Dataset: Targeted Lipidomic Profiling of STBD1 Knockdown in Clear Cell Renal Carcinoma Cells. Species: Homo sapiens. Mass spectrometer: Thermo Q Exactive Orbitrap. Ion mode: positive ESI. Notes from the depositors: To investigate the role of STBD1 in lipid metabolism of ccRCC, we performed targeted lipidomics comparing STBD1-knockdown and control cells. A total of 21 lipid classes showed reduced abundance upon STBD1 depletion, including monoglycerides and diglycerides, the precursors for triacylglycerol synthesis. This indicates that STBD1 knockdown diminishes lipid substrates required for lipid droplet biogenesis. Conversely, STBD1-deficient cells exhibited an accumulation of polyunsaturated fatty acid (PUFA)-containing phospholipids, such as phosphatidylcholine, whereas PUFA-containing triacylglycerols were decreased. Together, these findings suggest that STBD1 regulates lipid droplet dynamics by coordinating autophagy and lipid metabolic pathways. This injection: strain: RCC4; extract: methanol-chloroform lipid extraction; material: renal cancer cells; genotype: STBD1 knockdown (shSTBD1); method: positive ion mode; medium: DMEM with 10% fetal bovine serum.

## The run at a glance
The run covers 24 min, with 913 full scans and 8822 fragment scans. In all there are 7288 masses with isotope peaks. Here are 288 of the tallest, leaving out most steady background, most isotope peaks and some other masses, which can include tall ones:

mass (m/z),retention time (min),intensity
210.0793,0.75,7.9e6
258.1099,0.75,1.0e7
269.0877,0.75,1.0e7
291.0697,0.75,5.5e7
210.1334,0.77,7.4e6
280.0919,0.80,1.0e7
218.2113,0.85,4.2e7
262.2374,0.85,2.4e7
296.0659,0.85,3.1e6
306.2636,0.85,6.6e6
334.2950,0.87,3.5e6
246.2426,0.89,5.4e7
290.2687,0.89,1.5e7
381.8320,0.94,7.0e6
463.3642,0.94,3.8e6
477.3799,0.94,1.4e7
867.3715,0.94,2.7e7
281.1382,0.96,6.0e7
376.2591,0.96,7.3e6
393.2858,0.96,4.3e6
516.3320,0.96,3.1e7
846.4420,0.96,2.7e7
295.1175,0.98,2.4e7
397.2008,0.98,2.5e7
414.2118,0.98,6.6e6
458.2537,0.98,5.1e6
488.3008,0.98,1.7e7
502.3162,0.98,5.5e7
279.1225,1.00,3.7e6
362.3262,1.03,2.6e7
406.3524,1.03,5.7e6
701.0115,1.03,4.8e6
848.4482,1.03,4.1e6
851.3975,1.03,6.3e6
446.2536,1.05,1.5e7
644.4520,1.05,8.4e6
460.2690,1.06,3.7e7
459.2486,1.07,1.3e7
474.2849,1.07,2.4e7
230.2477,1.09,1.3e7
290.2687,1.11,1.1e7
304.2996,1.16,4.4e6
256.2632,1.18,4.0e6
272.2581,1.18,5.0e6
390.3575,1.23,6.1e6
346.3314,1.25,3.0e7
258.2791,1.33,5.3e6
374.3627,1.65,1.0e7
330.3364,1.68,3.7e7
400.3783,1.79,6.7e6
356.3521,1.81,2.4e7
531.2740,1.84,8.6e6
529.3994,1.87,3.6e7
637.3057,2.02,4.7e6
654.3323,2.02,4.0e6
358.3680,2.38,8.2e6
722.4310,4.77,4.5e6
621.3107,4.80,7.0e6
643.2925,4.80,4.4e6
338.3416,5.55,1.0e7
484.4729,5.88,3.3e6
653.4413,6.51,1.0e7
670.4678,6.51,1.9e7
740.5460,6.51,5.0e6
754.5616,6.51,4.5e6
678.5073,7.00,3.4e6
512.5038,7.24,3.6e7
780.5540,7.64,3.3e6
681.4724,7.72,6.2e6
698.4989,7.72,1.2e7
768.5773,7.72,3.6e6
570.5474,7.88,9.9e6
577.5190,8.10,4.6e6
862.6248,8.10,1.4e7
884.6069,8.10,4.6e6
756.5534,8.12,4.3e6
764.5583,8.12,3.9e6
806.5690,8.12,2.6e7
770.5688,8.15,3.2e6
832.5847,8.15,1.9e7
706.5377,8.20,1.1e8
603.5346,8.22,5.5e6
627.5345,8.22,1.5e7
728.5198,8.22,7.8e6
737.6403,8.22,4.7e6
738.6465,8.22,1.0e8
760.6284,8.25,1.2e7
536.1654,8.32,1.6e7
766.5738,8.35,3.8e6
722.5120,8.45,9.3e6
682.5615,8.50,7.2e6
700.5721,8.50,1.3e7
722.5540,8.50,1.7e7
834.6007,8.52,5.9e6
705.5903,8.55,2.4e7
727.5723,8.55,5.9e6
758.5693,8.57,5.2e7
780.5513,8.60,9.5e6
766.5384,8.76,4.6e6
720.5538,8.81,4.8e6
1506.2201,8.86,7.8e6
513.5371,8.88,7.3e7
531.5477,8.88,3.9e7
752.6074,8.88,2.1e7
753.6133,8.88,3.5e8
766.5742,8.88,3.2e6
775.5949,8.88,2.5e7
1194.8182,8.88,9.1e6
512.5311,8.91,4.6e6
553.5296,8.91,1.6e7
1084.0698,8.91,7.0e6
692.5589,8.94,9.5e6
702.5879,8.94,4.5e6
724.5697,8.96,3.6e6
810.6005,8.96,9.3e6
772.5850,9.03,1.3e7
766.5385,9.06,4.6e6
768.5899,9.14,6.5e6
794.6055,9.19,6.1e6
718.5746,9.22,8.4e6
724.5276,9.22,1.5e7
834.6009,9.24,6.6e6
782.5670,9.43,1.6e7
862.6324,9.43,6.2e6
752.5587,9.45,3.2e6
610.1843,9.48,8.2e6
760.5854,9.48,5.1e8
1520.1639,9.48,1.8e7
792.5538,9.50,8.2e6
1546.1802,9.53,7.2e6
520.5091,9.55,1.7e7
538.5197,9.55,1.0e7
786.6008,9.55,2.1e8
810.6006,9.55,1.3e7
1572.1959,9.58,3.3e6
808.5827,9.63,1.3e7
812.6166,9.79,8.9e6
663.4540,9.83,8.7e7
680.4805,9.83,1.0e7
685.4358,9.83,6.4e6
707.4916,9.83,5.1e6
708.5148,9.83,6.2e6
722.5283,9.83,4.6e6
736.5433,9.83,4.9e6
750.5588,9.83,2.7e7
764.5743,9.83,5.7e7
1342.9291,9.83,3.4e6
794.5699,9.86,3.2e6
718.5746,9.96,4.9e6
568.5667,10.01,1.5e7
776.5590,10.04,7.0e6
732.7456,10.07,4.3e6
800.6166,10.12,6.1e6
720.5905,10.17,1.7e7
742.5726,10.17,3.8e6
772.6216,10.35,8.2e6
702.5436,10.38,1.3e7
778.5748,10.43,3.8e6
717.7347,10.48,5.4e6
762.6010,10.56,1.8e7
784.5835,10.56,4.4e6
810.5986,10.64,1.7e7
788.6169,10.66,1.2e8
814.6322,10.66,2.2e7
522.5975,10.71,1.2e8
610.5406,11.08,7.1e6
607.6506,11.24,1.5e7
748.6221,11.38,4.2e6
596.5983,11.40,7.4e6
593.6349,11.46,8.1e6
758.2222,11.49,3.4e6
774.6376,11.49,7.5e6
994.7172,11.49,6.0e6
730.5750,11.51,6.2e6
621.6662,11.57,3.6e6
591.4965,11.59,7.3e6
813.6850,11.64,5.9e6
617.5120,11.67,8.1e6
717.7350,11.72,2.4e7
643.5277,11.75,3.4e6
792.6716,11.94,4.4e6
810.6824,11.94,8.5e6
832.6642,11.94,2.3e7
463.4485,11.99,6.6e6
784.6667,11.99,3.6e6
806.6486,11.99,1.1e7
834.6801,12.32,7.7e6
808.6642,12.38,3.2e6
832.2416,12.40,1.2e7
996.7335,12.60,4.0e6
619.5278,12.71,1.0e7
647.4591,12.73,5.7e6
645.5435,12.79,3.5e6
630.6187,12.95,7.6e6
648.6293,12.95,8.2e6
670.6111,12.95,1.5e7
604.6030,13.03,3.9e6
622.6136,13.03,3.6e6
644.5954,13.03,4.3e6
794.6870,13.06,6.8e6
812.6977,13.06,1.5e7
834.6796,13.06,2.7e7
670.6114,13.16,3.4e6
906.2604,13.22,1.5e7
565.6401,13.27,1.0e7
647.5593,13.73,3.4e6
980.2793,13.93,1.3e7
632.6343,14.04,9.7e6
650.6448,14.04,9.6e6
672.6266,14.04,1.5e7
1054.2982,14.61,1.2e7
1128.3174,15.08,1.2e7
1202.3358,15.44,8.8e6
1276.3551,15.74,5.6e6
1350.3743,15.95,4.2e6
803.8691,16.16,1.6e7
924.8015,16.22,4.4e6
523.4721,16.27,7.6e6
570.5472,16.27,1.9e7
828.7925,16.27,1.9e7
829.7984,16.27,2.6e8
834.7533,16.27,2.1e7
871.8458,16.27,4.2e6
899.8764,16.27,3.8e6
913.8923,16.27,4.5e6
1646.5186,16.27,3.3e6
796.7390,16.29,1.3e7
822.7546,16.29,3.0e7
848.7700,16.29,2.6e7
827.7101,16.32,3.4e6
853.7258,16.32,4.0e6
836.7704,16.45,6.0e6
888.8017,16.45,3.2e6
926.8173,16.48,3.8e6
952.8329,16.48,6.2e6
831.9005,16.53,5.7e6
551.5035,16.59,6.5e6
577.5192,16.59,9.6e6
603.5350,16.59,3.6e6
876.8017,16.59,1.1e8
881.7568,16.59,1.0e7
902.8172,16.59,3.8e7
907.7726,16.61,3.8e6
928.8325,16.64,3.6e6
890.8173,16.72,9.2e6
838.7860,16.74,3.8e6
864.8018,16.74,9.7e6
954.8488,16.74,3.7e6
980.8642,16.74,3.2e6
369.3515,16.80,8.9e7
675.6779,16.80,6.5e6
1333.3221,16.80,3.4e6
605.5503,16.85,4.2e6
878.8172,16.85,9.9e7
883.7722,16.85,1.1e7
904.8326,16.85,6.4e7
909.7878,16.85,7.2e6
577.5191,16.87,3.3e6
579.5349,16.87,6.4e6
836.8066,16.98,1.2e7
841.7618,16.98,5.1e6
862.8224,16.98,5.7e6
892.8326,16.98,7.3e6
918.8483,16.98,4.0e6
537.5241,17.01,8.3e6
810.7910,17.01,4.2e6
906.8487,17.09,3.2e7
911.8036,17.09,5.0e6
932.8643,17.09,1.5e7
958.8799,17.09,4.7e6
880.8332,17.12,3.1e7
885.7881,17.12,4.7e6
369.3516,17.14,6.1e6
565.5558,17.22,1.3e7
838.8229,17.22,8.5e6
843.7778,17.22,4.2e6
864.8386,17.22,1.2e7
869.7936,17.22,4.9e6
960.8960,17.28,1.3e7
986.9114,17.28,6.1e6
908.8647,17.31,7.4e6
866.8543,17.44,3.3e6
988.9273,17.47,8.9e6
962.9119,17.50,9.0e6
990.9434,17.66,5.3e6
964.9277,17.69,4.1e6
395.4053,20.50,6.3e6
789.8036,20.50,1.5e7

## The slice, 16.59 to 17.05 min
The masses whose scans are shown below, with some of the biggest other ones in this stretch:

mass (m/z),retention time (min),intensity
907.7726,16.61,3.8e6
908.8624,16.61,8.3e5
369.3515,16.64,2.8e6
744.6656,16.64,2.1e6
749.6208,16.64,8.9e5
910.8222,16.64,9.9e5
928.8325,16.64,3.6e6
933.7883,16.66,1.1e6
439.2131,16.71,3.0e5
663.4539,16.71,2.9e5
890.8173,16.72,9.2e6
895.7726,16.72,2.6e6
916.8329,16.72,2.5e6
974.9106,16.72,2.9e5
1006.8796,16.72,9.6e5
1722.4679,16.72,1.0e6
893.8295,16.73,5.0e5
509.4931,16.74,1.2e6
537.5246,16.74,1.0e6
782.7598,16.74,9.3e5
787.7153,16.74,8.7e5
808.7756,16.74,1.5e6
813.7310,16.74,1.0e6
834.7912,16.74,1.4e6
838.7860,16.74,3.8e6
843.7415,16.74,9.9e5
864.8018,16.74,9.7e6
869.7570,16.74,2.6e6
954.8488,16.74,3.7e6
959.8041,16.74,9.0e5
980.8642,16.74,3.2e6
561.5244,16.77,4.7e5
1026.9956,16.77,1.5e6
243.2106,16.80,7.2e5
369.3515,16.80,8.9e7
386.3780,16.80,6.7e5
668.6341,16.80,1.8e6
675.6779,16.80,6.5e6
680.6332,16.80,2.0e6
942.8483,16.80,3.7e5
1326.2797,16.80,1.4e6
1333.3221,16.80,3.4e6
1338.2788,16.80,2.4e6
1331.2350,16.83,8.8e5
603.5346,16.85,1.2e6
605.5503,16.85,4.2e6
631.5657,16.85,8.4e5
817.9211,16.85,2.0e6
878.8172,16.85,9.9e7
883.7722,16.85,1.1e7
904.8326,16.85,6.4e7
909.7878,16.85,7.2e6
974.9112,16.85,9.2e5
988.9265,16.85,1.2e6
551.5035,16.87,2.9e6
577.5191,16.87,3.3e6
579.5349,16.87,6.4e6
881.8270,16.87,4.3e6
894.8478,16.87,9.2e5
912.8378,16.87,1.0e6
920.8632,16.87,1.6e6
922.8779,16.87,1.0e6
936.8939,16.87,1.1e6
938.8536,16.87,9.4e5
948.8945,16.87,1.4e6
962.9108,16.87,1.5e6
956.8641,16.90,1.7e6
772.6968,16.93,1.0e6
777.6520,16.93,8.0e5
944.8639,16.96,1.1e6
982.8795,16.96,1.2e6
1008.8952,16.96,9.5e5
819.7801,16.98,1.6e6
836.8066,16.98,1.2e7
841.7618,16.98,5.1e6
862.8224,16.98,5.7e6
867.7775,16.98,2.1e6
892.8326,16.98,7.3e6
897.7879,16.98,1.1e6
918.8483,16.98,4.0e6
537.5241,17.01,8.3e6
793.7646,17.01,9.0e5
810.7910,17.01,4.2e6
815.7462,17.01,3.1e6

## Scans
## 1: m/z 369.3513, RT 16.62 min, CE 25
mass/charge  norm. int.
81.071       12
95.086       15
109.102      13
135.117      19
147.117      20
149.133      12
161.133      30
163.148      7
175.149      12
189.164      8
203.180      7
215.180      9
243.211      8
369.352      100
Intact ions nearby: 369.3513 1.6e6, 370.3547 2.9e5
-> Tentatively 5-beta-cholestan-3-beta,6-beta-diol, CC(C)CCCC(C)C1CCC2C3CC(O)C4CC(O)CCC4(C)C3CCC12C or a related isomer (C27H48O2, [M+H-2H2O]+). Likely class: Steroids and steroid derivatives.
Peak assignments:
81.071 = C6H9+
95.086 = C7H11+
109.102 = C8H13+
135.117 = C10H15+
147.117 = C11H15+
149.133 = C11H17+
161.133 = C12H17+
163.148 = C12H19+
175.149 = C13H19+
189.164 = C14H21+
203.180 = C15H23+
215.180 = C16H23+
369.352 = precursor

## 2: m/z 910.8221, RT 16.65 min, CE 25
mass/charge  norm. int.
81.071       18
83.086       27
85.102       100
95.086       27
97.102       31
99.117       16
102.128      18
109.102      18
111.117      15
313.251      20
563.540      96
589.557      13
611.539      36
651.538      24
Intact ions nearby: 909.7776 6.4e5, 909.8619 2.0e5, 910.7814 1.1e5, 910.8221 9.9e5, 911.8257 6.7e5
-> Likely formula C59H104O5 ([M+NH4]+, ion C59H108NO5+). Likely class: Glycerolipids.
Peak assignments:
81.071 = C6H9+
83.086 = C6H11+
85.102 = C6H13+
95.086 = C7H11+
97.102 = C7H13+
99.117 = C7H15+
109.102 = C8H13+
111.117 = C8H15+
589.557 = C39H73O3+

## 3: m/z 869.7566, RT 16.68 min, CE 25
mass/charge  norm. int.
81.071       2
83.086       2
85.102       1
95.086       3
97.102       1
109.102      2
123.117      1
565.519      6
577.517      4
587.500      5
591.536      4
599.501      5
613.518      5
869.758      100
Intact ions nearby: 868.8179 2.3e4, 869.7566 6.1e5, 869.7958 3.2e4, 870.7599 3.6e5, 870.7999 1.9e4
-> Likely formula C54H102O6 ([M+Na]+, ion C54H102NaO6+). Likely class: Glycerolipids.
Peak assignments:
81.071 = C6H9+
83.086 = C6H11+
85.102 = C6H13+
95.086 = C7H11+
97.102 = C7H13+
109.102 = C8H13+
123.117 = C9H15+
565.519 = C34H70NaO4+
613.518 = C38H70NaO4+
869.758 = precursor

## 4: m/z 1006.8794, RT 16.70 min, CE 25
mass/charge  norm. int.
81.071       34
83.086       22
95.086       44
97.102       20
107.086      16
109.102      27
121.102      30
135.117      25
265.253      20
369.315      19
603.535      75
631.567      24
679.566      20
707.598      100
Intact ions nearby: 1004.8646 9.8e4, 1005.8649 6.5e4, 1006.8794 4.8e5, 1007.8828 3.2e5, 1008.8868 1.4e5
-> triacylglycerol; TG 62:7; C65H112O6; [M+NH4]+.
Peak assignments:
81.071 = C6H9+
83.086 = C6H11+
95.086 = C7H11+
97.102 = C7H13+
107.086 = C8H11+
109.102 = C8H13+
121.102 = C9H13+
135.117 = C10H15+
707.598 = C47H79O4+

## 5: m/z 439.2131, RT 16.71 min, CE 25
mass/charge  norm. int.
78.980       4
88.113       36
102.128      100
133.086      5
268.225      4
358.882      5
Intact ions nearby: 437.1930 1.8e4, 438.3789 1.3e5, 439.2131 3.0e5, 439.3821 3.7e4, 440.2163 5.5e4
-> Fragments with one fitting formula: 102.128 C6H16N+, 88.113 C5H14N+.

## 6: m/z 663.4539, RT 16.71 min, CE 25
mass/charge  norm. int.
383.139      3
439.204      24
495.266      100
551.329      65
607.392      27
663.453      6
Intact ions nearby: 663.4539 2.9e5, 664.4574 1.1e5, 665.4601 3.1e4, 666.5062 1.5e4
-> Likely Tris(2,4-di-tert-butylphenyl)phosphate, CC(C)(C)c1ccc(OP(=O)(Oc2ccc(C(C)(C)C)cc2C(C)(C)C)Oc2ccc(C(C)(C)C)cc2C(C)(C)C)c(C(C)(C)C)c1 (C42H63O4P, [M+H]+).

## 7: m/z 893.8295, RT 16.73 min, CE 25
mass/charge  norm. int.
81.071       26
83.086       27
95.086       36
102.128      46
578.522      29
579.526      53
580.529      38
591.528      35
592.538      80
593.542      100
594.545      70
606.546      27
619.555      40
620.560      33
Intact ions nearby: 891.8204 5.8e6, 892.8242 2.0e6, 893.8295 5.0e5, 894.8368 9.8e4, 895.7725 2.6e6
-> The ion is C55H109N2O6+. This ion alone may not settle the call.
Peak assignments:
81.071 = C6H9+
83.086 = C6H11+
95.086 = C7H11+
102.128 = C6H16N+
619.555 = C39H73NO4+•

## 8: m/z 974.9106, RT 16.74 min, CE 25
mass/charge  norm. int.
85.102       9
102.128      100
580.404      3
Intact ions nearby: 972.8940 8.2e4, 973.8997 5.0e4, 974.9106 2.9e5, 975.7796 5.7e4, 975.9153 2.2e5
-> Tentative composition C62H120NO6+.
Peak assignments:
85.102 = C6H13+

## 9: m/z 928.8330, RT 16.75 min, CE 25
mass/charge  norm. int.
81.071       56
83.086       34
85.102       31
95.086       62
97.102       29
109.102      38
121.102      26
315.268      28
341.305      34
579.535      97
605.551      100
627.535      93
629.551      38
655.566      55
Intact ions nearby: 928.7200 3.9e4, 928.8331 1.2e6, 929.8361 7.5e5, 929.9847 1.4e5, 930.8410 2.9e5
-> [M+NH4]+ of TG 56:4, C59H106O6 (rule-based lipid annotation).
Peak assignments:
81.071 = C6H9+
83.086 = C6H11+
85.102 = C6H13+
95.086 = C7H11+
97.102 = C7H13+
109.102 = C8H13+
121.102 = C9H13+

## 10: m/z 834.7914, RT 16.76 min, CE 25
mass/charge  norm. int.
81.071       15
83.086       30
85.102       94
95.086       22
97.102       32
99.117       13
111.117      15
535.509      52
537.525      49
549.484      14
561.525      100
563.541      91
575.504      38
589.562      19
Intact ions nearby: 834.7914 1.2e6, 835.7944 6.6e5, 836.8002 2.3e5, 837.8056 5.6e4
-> Likely formula C53H100O5 ([M+NH4]+, ion C53H104NO5+). Likely class: Glycerolipids.
Peak assignments:
81.071 = C6H9+
83.086 = C6H11+
85.102 = C6H13+
95.086 = C7H11+
97.102 = C7H13+
99.117 = C7H15+
111.117 = C8H15+
561.525 = C37H69O3+
563.541 = C37H71O3+

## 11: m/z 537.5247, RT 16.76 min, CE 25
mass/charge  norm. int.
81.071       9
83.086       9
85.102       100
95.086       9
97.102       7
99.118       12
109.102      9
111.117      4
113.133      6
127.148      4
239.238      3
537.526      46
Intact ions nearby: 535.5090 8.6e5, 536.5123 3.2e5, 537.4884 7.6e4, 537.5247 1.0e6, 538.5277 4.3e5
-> Formula only (level 4): ion C35H69O3+; adduct uncertain.
Peak assignments:
81.071 = C6H9+
83.086 = C6H11+
85.102 = C6H13+
95.086 = C7H11+
97.102 = C7H13+
99.118 = C7H15+
109.102 = C8H13+
111.117 = C8H15+
113.133 = C8H17+
537.526 = precursor

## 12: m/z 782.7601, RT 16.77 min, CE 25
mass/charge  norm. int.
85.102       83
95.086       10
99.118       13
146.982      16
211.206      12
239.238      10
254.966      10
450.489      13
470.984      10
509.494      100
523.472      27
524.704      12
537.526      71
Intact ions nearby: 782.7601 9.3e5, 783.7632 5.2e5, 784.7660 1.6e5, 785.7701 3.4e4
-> [M+NH4]+ of C49H96O5. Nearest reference: TG O-46:0; the fit is partial.
Peak assignments:
85.102 = C6H13+
95.086 = C7H11+
99.118 = C7H15+
239.238 = C16H31O+
509.494 = C33H65O3+
537.526 = C35H69O3+

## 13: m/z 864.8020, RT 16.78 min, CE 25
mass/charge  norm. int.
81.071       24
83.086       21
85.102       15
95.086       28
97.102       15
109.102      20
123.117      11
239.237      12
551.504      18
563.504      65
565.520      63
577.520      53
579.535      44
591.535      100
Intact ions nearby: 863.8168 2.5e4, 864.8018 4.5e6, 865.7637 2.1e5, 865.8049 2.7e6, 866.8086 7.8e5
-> Elutes with scan 3, and together they fit one molecule, C54H102O6, as [M+Na]+ there and [M+NH4]+ here. triacylglycerol; TG 51:1; C54H102O6; [M+NH4]+. Only the total of carbons and double bonds is known.
Peak assignments:
81.071 = C6H9+
83.086 = C6H11+
85.102 = C6H13+
95.086 = C7H11+
97.102 = C7H13+
109.102 = C8H13+
123.117 = C9H15+
551.504 = C35H67O4+

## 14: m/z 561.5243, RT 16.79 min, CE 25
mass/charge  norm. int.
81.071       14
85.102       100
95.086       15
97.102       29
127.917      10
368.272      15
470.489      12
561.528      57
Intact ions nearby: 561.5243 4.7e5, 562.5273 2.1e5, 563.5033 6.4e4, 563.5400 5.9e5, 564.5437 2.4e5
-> Comes out with scan 10, which has this ion among its fragments, so it may be a piece broken off in the ion source. Going by this scan only: Tentative composition C37H69O3+.
Peak assignments:
81.071 = C6H9+
85.102 = C6H13+
95.086 = C7H11+
97.102 = C7H13+
561.528 = precursor

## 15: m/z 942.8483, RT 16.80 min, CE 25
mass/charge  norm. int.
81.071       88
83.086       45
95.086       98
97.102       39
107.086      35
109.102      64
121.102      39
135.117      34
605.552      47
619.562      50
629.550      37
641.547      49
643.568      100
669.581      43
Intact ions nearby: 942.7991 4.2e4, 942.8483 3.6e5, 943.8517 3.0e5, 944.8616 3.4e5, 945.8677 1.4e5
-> triacylglycerol; TG 57:4; C60H108O6; [M+NH4]+.
Peak assignments:
81.071 = C6H9+
83.086 = C6H11+
95.086 = C7H11+
97.102 = C7H13+
107.086 = C8H11+
109.102 = C8H13+
121.102 = C9H13+
135.117 = C10H15+
605.552 = C39H73O4+
643.568 = C42H75O4+

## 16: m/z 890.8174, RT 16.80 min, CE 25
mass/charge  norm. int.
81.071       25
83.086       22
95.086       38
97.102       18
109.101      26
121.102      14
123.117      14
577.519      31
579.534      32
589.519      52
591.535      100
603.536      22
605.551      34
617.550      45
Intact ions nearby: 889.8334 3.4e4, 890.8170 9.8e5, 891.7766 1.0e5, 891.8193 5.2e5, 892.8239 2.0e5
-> triacylglycerol; TG 53:2; C56H104O6; [M+NH4]+.
Peak assignments:
81.071 = C6H9+
83.086 = C6H11+
95.086 = C7H11+
97.102 = C7H13+
109.101 = C8H13+
121.102 = C9H13+
123.117 = C9H15+
603.536 = C39H71O4+

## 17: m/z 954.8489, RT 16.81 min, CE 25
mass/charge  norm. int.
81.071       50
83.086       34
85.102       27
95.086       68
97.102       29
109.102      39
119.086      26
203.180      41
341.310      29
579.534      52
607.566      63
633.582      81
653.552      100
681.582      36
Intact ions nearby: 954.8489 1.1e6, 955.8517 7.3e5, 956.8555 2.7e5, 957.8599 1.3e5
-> The ion is C61H112NO6+. Likely class: Glycerolipids.
Peak assignments:
81.071 = C6H9+
83.086 = C6H11+
85.102 = C6H13+
95.086 = C7H11+
97.102 = C7H13+
109.102 = C8H13+
119.086 = C9H11+
203.180 = C15H23+
341.310 = C24H39N+•
653.552 = C43H73O4+

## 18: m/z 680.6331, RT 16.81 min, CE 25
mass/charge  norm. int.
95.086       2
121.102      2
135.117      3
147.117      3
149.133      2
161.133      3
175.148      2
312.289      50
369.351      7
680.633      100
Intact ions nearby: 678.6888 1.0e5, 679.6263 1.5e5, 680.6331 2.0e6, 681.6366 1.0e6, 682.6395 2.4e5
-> Fragments with one fitting formula: 161.133 C12H17+, 147.117 C11H15+, 135.117 C10H15+.

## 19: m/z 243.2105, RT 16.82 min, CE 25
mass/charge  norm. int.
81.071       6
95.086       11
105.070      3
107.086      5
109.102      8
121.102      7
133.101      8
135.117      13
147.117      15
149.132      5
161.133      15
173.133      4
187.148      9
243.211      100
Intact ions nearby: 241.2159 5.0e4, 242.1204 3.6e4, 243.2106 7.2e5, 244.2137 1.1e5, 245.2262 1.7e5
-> The ion is C18H27+.
Peak assignments:
81.071 = C6H9+
95.086 = C7H11+
105.070 = C8H9+
107.086 = C8H11+
109.102 = C8H13+
121.102 = C9H13+
133.101 = C10H13+
135.117 = C10H15+
147.117 = C11H15+ (C7H12 lost)
149.132 = C11H17+ (C7H10 lost)
161.133 = C12H17+ (C6H10 lost)
173.133 = C13H17+ (C5H10 lost)
187.148 = C14H19+ (C4H8 lost)
243.211 = precursor

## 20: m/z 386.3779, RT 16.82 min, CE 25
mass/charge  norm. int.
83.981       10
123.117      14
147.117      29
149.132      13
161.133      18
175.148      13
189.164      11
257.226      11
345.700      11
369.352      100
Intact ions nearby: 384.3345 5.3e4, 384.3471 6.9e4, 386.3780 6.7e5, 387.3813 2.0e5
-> The ion is C27H48N+. Likely class: Steroids and steroid derivatives.
Peak assignments:
123.117 = C9H15+
147.117 = C11H15+
161.133 = C12H17+
175.148 = C13H19+
189.164 = C14H21+
369.352 = C27H45+ (NH3 lost)

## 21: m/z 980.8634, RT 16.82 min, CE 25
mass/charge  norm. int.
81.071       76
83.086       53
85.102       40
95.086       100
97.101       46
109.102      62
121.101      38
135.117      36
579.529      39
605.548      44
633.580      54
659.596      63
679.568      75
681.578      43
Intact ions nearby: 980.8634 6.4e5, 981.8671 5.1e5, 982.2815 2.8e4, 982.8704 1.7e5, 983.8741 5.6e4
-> Tentative composition C63H114NO6+.
Peak assignments:
81.071 = C6H9+
83.086 = C6H11+
85.102 = C6H13+
95.086 = C7H11+
97.101 = C7H13+
109.102 = C8H13+
121.101 = C9H13+
135.117 = C10H15+
679.568 = C45H75O4+

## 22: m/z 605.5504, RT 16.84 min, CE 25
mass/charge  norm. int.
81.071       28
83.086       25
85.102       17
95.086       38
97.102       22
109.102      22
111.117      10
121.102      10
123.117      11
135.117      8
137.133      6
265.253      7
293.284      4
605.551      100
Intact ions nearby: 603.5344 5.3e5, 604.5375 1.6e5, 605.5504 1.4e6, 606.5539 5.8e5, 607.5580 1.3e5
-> The ion is C39H73O4+. Likely class: Glycerolipids.
Peak assignments:
81.071 = C6H9+
83.086 = C6H11+
85.102 = C6H13+
95.086 = C7H11+
97.102 = C7H13+
109.102 = C8H13+
111.117 = C8H15+
121.102 = C9H13+
123.117 = C9H15+
135.117 = C10H15+
137.133 = C10H17+
605.551 = precursor

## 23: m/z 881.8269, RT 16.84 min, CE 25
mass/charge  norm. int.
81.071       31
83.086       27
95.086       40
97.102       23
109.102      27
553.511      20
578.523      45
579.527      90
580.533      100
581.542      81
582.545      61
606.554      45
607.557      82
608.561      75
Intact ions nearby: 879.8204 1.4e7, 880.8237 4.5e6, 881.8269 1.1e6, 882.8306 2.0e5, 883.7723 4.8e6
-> The ion is C54H109N2O6+. This ion alone may not settle the call.
Peak assignments:
81.071 = C6H9+
83.086 = C6H11+
95.086 = C7H11+
97.102 = C7H13+
109.102 = C8H13+
580.533 = C36H70NO4+

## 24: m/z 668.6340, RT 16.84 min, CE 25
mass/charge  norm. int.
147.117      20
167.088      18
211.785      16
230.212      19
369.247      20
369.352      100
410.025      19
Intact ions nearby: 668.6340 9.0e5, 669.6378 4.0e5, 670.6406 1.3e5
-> Level 3: CE 18:1 | C45H78O2 | [M+NH4]+.
Peak assignments:
147.117 = C11H15+
230.212 = C13H28NO2+
369.352 = C27H45+

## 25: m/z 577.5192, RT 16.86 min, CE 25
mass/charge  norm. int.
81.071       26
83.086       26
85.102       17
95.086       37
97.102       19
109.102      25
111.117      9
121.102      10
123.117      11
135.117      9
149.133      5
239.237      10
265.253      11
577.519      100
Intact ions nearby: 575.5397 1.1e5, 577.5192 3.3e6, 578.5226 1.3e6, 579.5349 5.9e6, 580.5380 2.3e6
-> The ion is C37H69O4+.
Peak assignments:
81.071 = C6H9+
83.086 = C6H11+
85.102 = C6H13+
95.086 = C7H11+
97.102 = C7H13+
109.102 = C8H13+
111.117 = C8H15+
121.102 = C9H13+
123.117 = C9H15+
135.117 = C10H15+
149.133 = C11H17+
577.519 = precursor

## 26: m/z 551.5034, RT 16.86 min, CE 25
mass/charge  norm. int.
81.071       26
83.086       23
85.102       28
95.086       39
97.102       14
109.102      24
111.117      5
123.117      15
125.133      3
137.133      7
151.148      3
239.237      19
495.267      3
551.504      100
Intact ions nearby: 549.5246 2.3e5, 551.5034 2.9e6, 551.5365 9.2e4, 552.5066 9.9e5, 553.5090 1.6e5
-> The ion is C35H67O4+. Likely class: Glycerolipids.
Peak assignments:
81.071 = C6H9+
83.086 = C6H11+
85.102 = C6H13+
95.086 = C7H11+
97.102 = C7H13+
109.102 = C8H13+
111.117 = C8H15+
123.117 = C9H15+
125.133 = C9H17+
137.133 = C10H17+
151.148 = C11H19+
551.504 = precursor

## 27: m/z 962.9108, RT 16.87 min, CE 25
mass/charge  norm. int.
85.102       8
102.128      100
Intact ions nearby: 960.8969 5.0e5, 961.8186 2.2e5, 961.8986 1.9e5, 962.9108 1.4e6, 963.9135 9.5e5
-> The ion is C61H120NO6+. Likely class: Glycerolipids.
Peak assignments:
85.102 = C6H13+

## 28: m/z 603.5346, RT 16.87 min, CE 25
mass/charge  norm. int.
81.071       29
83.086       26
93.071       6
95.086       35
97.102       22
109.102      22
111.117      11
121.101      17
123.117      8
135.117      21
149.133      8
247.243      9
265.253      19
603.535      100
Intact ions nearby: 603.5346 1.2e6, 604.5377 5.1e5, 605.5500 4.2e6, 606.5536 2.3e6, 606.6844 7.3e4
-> The ion is C39H71O4+. Likely class: Glycerolipids.
Peak assignments:
81.071 = C6H9+
83.086 = C6H11+
93.071 = C7H9+
95.086 = C7H11+
97.102 = C7H13+
109.102 = C8H13+
111.117 = C8H15+
121.101 = C9H13+
123.117 = C9H15+
135.117 = C10H15+
149.133 = C11H17+
247.243 = C18H31+
603.535 = precursor

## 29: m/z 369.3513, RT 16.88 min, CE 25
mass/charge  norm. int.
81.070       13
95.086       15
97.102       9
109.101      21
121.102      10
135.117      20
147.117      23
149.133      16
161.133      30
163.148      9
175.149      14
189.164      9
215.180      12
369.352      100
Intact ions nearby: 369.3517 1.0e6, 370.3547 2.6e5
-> The ion is C27H45+. Likely class: Steroids and steroid derivatives. May be an in-source fragment.
Peak assignments:
81.070 = C6H9+
95.086 = C7H11+
97.102 = C7H13+
109.101 = C8H13+
121.102 = C9H13+
135.117 = C10H15+
147.117 = C11H15+
149.133 = C11H17+
161.133 = C12H17+
163.148 = C12H19+
175.149 = C13H19+
189.164 = C14H21+
215.180 = C16H23+
369.352 = precursor

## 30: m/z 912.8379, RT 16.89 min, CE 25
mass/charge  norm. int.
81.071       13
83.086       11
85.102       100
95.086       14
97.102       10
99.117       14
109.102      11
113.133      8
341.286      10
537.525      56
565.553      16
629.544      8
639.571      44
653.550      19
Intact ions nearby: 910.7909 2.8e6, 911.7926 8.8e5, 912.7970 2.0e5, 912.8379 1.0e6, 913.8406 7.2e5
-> Likely formula C59H106O5 ([M+NH4]+, ion C59H110NO5+). Likely class: Glycerolipids.
Peak assignments:
81.071 = C6H9+
83.086 = C6H11+
85.102 = C6H13+
95.086 = C7H11+
97.102 = C7H13+
99.117 = C7H15+
109.102 = C8H13+
113.133 = C8H17+
341.286 = C24H37O+

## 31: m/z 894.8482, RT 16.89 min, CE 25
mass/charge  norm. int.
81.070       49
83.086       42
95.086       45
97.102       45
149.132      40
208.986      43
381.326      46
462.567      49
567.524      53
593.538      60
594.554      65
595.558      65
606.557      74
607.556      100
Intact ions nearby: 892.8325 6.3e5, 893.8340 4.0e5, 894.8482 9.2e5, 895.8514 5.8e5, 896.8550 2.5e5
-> The ion is C56H112NO6+. Likely class: Glycerolipids.
Peak assignments:
81.070 = C6H9+
83.086 = C6H11+
95.086 = C7H11+
97.102 = C7H13+
149.132 = C11H17+

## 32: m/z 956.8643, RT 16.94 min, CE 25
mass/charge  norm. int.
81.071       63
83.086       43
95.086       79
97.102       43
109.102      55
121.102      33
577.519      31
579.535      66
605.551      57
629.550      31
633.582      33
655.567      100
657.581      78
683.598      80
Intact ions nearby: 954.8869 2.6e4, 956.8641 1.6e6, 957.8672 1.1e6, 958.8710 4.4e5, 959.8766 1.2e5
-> Level 3: TG 58:4 | C61H110O6 | [M+NH4]+.
Peak assignments:
81.071 = C6H9+
83.086 = C6H11+
95.086 = C7H11+
97.102 = C7H13+
109.102 = C8H13+
121.102 = C9H13+
605.551 = C39H73O4+

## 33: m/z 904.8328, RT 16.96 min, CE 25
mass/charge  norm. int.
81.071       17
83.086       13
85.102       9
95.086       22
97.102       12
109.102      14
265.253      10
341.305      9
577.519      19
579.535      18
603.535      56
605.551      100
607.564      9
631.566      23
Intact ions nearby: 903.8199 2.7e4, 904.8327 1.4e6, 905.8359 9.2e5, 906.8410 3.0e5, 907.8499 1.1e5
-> [M+NH4]+ of TG 54:2, C57H106O6 (rule-based lipid annotation).
Peak assignments:
81.071 = C6H9+
83.086 = C6H11+
85.102 = C6H13+
95.086 = C7H11+
97.102 = C7H13+
109.102 = C8H13+

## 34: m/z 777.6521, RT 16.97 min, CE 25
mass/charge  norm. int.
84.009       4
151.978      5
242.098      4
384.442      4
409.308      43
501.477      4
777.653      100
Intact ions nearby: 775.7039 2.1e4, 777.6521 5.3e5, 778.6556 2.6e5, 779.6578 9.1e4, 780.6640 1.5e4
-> Probably CE 26:5, C53H86O2, as [M+Na]+. This ion alone may not settle the call.
Peak assignments:
409.308 = C26H42NaO2+
777.653 = precursor

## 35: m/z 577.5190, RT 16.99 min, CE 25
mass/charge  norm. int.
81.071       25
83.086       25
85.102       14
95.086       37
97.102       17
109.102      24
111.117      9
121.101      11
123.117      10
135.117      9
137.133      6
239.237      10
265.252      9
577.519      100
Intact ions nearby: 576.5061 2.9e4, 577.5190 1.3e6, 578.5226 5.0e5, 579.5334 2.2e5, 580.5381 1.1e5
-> The ion is C37H69O4+. Likely class: Glycerolipids.
Peak assignments:
81.071 = C6H9+
83.086 = C6H11+
85.102 = C6H13+
95.086 = C7H11+
97.102 = C7H13+
109.102 = C8H13+
111.117 = C8H15+
121.101 = C9H13+
123.117 = C9H15+
135.117 = C10H15+
137.133 = C10H17+
577.519 = precursor

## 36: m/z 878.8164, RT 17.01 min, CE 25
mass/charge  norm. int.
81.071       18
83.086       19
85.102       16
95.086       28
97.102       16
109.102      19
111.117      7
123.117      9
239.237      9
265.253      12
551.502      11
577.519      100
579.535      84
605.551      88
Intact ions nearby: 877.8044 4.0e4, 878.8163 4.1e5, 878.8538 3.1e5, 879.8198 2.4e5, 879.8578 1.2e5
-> Level 3: TG 52:1 | C55H104O6 | [M+NH4]+.
Peak assignments:
81.071 = C6H9+
83.086 = C6H11+
85.102 = C6H13+
95.086 = C7H11+
97.102 = C7H13+
109.102 = C8H13+
111.117 = C8H15+
123.117 = C9H15+
239.237 = C16H31O+

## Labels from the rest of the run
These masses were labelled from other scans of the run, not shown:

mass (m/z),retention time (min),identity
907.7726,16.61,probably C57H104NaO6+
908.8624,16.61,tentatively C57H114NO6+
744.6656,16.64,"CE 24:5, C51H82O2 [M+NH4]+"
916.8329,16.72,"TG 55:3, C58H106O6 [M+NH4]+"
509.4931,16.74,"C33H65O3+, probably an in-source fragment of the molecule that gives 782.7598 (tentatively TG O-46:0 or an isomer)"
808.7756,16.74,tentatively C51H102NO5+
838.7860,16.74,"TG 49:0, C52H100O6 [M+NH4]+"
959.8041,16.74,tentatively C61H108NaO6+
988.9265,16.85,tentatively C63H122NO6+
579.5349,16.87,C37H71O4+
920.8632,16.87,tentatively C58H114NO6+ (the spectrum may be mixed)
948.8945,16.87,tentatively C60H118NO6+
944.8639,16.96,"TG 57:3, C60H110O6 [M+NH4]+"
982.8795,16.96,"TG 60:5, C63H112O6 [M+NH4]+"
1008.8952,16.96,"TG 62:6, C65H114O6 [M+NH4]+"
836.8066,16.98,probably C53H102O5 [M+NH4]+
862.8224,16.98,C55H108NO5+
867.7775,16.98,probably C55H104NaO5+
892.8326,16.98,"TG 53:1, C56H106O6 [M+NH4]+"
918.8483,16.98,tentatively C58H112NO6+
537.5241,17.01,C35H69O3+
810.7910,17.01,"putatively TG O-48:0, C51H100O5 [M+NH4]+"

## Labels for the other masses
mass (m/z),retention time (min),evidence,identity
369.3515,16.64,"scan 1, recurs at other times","tentatively 5-beta-cholestan-3-beta,6-beta-diol or an isomer, C27H48O2 [M+H-2H2O]+ (perhaps background, or a peak's tail)"
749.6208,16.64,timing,probably [M+Na]+ of the molecule that gives 744.6656 (CE 24:5)
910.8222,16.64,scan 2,probably C59H104O5 [M+NH4]+
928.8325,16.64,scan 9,"TG 56:4, C59H106O6 [M+NH4]+"
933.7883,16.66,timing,probably [M+Na]+ of the molecule that gives 928.8325 (TG 56:4)
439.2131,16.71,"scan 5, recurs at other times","unassigned (perhaps background, or a peak's tail)"
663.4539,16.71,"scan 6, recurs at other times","likely Tris(2,4-di-tert-butylphenyl)phosphate, C42H63O4P [M+H]+, usually a lab contaminant (perhaps background, or a peak's tail)"
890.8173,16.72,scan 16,"TG 53:2, C56H104O6 [M+NH4]+"
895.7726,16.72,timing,probably [M+Na]+ of the molecule that gives 890.8173 (TG 53:2)
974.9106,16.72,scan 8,tentatively C62H120NO6+
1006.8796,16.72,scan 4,"TG 62:7, C65H112O6 [M+NH4]+"
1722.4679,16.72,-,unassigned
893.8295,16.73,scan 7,probably C55H109N2O6+
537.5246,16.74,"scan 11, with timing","C35H69O3+, probably an in-source fragment of the molecule that gives 782.7598 (tentatively TG O-46:0 or an isomer)"
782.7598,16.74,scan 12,"tentatively TG O-46:0 or an isomer, C49H96O5 [M+NH4]+"
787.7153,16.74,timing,probably [M+Na]+ of the molecule that gives 782.7598 (tentatively TG O-46:0 or an isomer)
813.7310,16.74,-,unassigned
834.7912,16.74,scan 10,probably C53H100O5 [M+NH4]+
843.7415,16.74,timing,probably [M+Na]+ of the molecule that gives 838.7860 (TG 49:0)
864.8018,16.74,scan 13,"TG 51:1, C54H102O6 [M+NH4]+"
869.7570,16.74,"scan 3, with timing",probably [M+Na]+ of the molecule that gives 864.8018 (TG 51:1)
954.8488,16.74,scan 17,C61H112NO6+
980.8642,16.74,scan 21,tentatively C63H114NO6+
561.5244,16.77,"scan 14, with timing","C37H69O3+, probably an in-source fragment of the molecule that gives 834.7912 (C53H100O5)"
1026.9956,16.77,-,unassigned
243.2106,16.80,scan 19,C18H27+
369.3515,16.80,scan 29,C27H45+
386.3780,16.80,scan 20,C27H48N+
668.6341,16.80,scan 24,"CE 18:1, C45H78O2 [M+NH4]+"
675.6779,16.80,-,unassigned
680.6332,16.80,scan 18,unassigned
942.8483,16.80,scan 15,"TG 57:4, C60H108O6 [M+NH4]+"
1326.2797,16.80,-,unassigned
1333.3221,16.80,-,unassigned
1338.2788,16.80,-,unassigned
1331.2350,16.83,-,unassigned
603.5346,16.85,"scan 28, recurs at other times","C39H71O4+ (perhaps background, or a peak's tail)"
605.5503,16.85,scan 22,C39H73O4+
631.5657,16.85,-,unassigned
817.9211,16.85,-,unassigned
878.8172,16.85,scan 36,"TG 52:1, C55H104O6 [M+NH4]+"
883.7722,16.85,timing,probably [M+Na]+ of the molecule that gives 878.8172 (TG 52:1)
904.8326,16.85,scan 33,"TG 54:2, C57H106O6 [M+NH4]+"
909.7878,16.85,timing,probably [M+Na]+ of the molecule that gives 904.8326 (TG 54:2)
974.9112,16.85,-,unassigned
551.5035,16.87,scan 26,C35H67O4+
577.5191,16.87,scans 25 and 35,C37H69O4+
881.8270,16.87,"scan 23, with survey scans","probably an isotope peak of 878.8172, and not the ion that its scan alone suggests"
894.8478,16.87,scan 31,C56H112NO6+
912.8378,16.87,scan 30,probably C59H106O5 [M+NH4]+
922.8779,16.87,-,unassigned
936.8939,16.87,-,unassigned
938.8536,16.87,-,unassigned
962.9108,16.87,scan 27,C61H120NO6+
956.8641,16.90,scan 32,"TG 58:4, C61H110O6 [M+NH4]+"
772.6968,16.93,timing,probably [M+NH4]+ of the molecule that gives 777.6520 (likely CE 26:5)
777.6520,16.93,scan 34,"likely CE 26:5, C53H86O2 [M+Na]+"
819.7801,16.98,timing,probably [M+H]+ of the molecule that gives 836.8066 (C53H102O5)
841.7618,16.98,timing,probably [M+Na]+ of the molecule that gives 836.8066 (C53H102O5)
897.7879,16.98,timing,probably [M+Na]+ of the molecule that gives 892.8326 (TG 53:1)
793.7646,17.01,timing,probably [M+H]+ of the molecule that gives 810.7910 (putatively TG O-48:0)
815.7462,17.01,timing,probably [M+Na]+ of the molecule that gives 810.7910 (putatively TG O-48:0)

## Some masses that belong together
- At 16.64 min, 2 masses probably come from one molecule, TG 56:4 (C59H106O6): 928.8325 [M+NH4]+ and 933.7883 [M+Na]+.
- At 16.64 min, 2 masses probably come from one molecule, CE 24:5 (C51H82O2): 744.6656 [M+NH4]+ and 749.6208 [M+Na]+.
- At 16.72 min, 2 masses probably come from one molecule, TG 53:2 (C56H104O6): 890.8173 [M+NH4]+ and 895.7726 [M+Na]+.
- At 16.74 min, 2 masses probably come from one molecule, TG 51:1 (C54H102O6): 864.8018 [M+NH4]+ and 869.7570 [M+Na]+.
- At 16.74 min, 2 masses probably come from one molecule, TG 49:0 (C52H100O6): 838.7860 [M+NH4]+ and 843.7415 [M+Na]+.
- At 16.74 min, 4 masses probably come from one molecule, tentatively TG O-46:0 or an isomer (C49H96O5): 782.7598 [M+NH4]+, 787.7153 [M+Na]+, 509.4931 fragment and 537.5246 fragment.
- At 16.74 min, 2 masses probably come from one molecule, C53H100O5: 834.7912 [M+NH4]+ and 561.5244 fragment.
- At 16.85 min, 2 masses probably come from one molecule, TG 52:1 (C55H104O6): 878.8172 [M+NH4]+ and 883.7722 [M+Na]+.
- At 16.85 min, 2 masses probably come from one molecule, TG 54:2 (C57H106O6): 904.8326 [M+NH4]+ and 909.7878 [M+Na]+.
- At 16.93 min, 2 masses probably come from one molecule, likely CE 26:5 (C53H86O2): 777.6520 [M+Na]+ and 772.6968 [M+NH4]+.
- At 16.98 min, 2 masses probably come from one molecule, TG 53:1 (C56H106O6): 892.8326 [M+NH4]+ and 897.7879 [M+Na]+.
- At 16.98 min, 3 masses probably come from one molecule, C53H102O5: 836.8066 [M+NH4]+, 819.7801 [M+H]+ and 841.7618 [M+Na]+.
- At 17.01 min, 3 masses probably come from one molecule, putatively TG O-48:0 (C51H100O5): 810.7910 [M+NH4]+, 793.7646 [M+H]+ and 815.7462 [M+Na]+.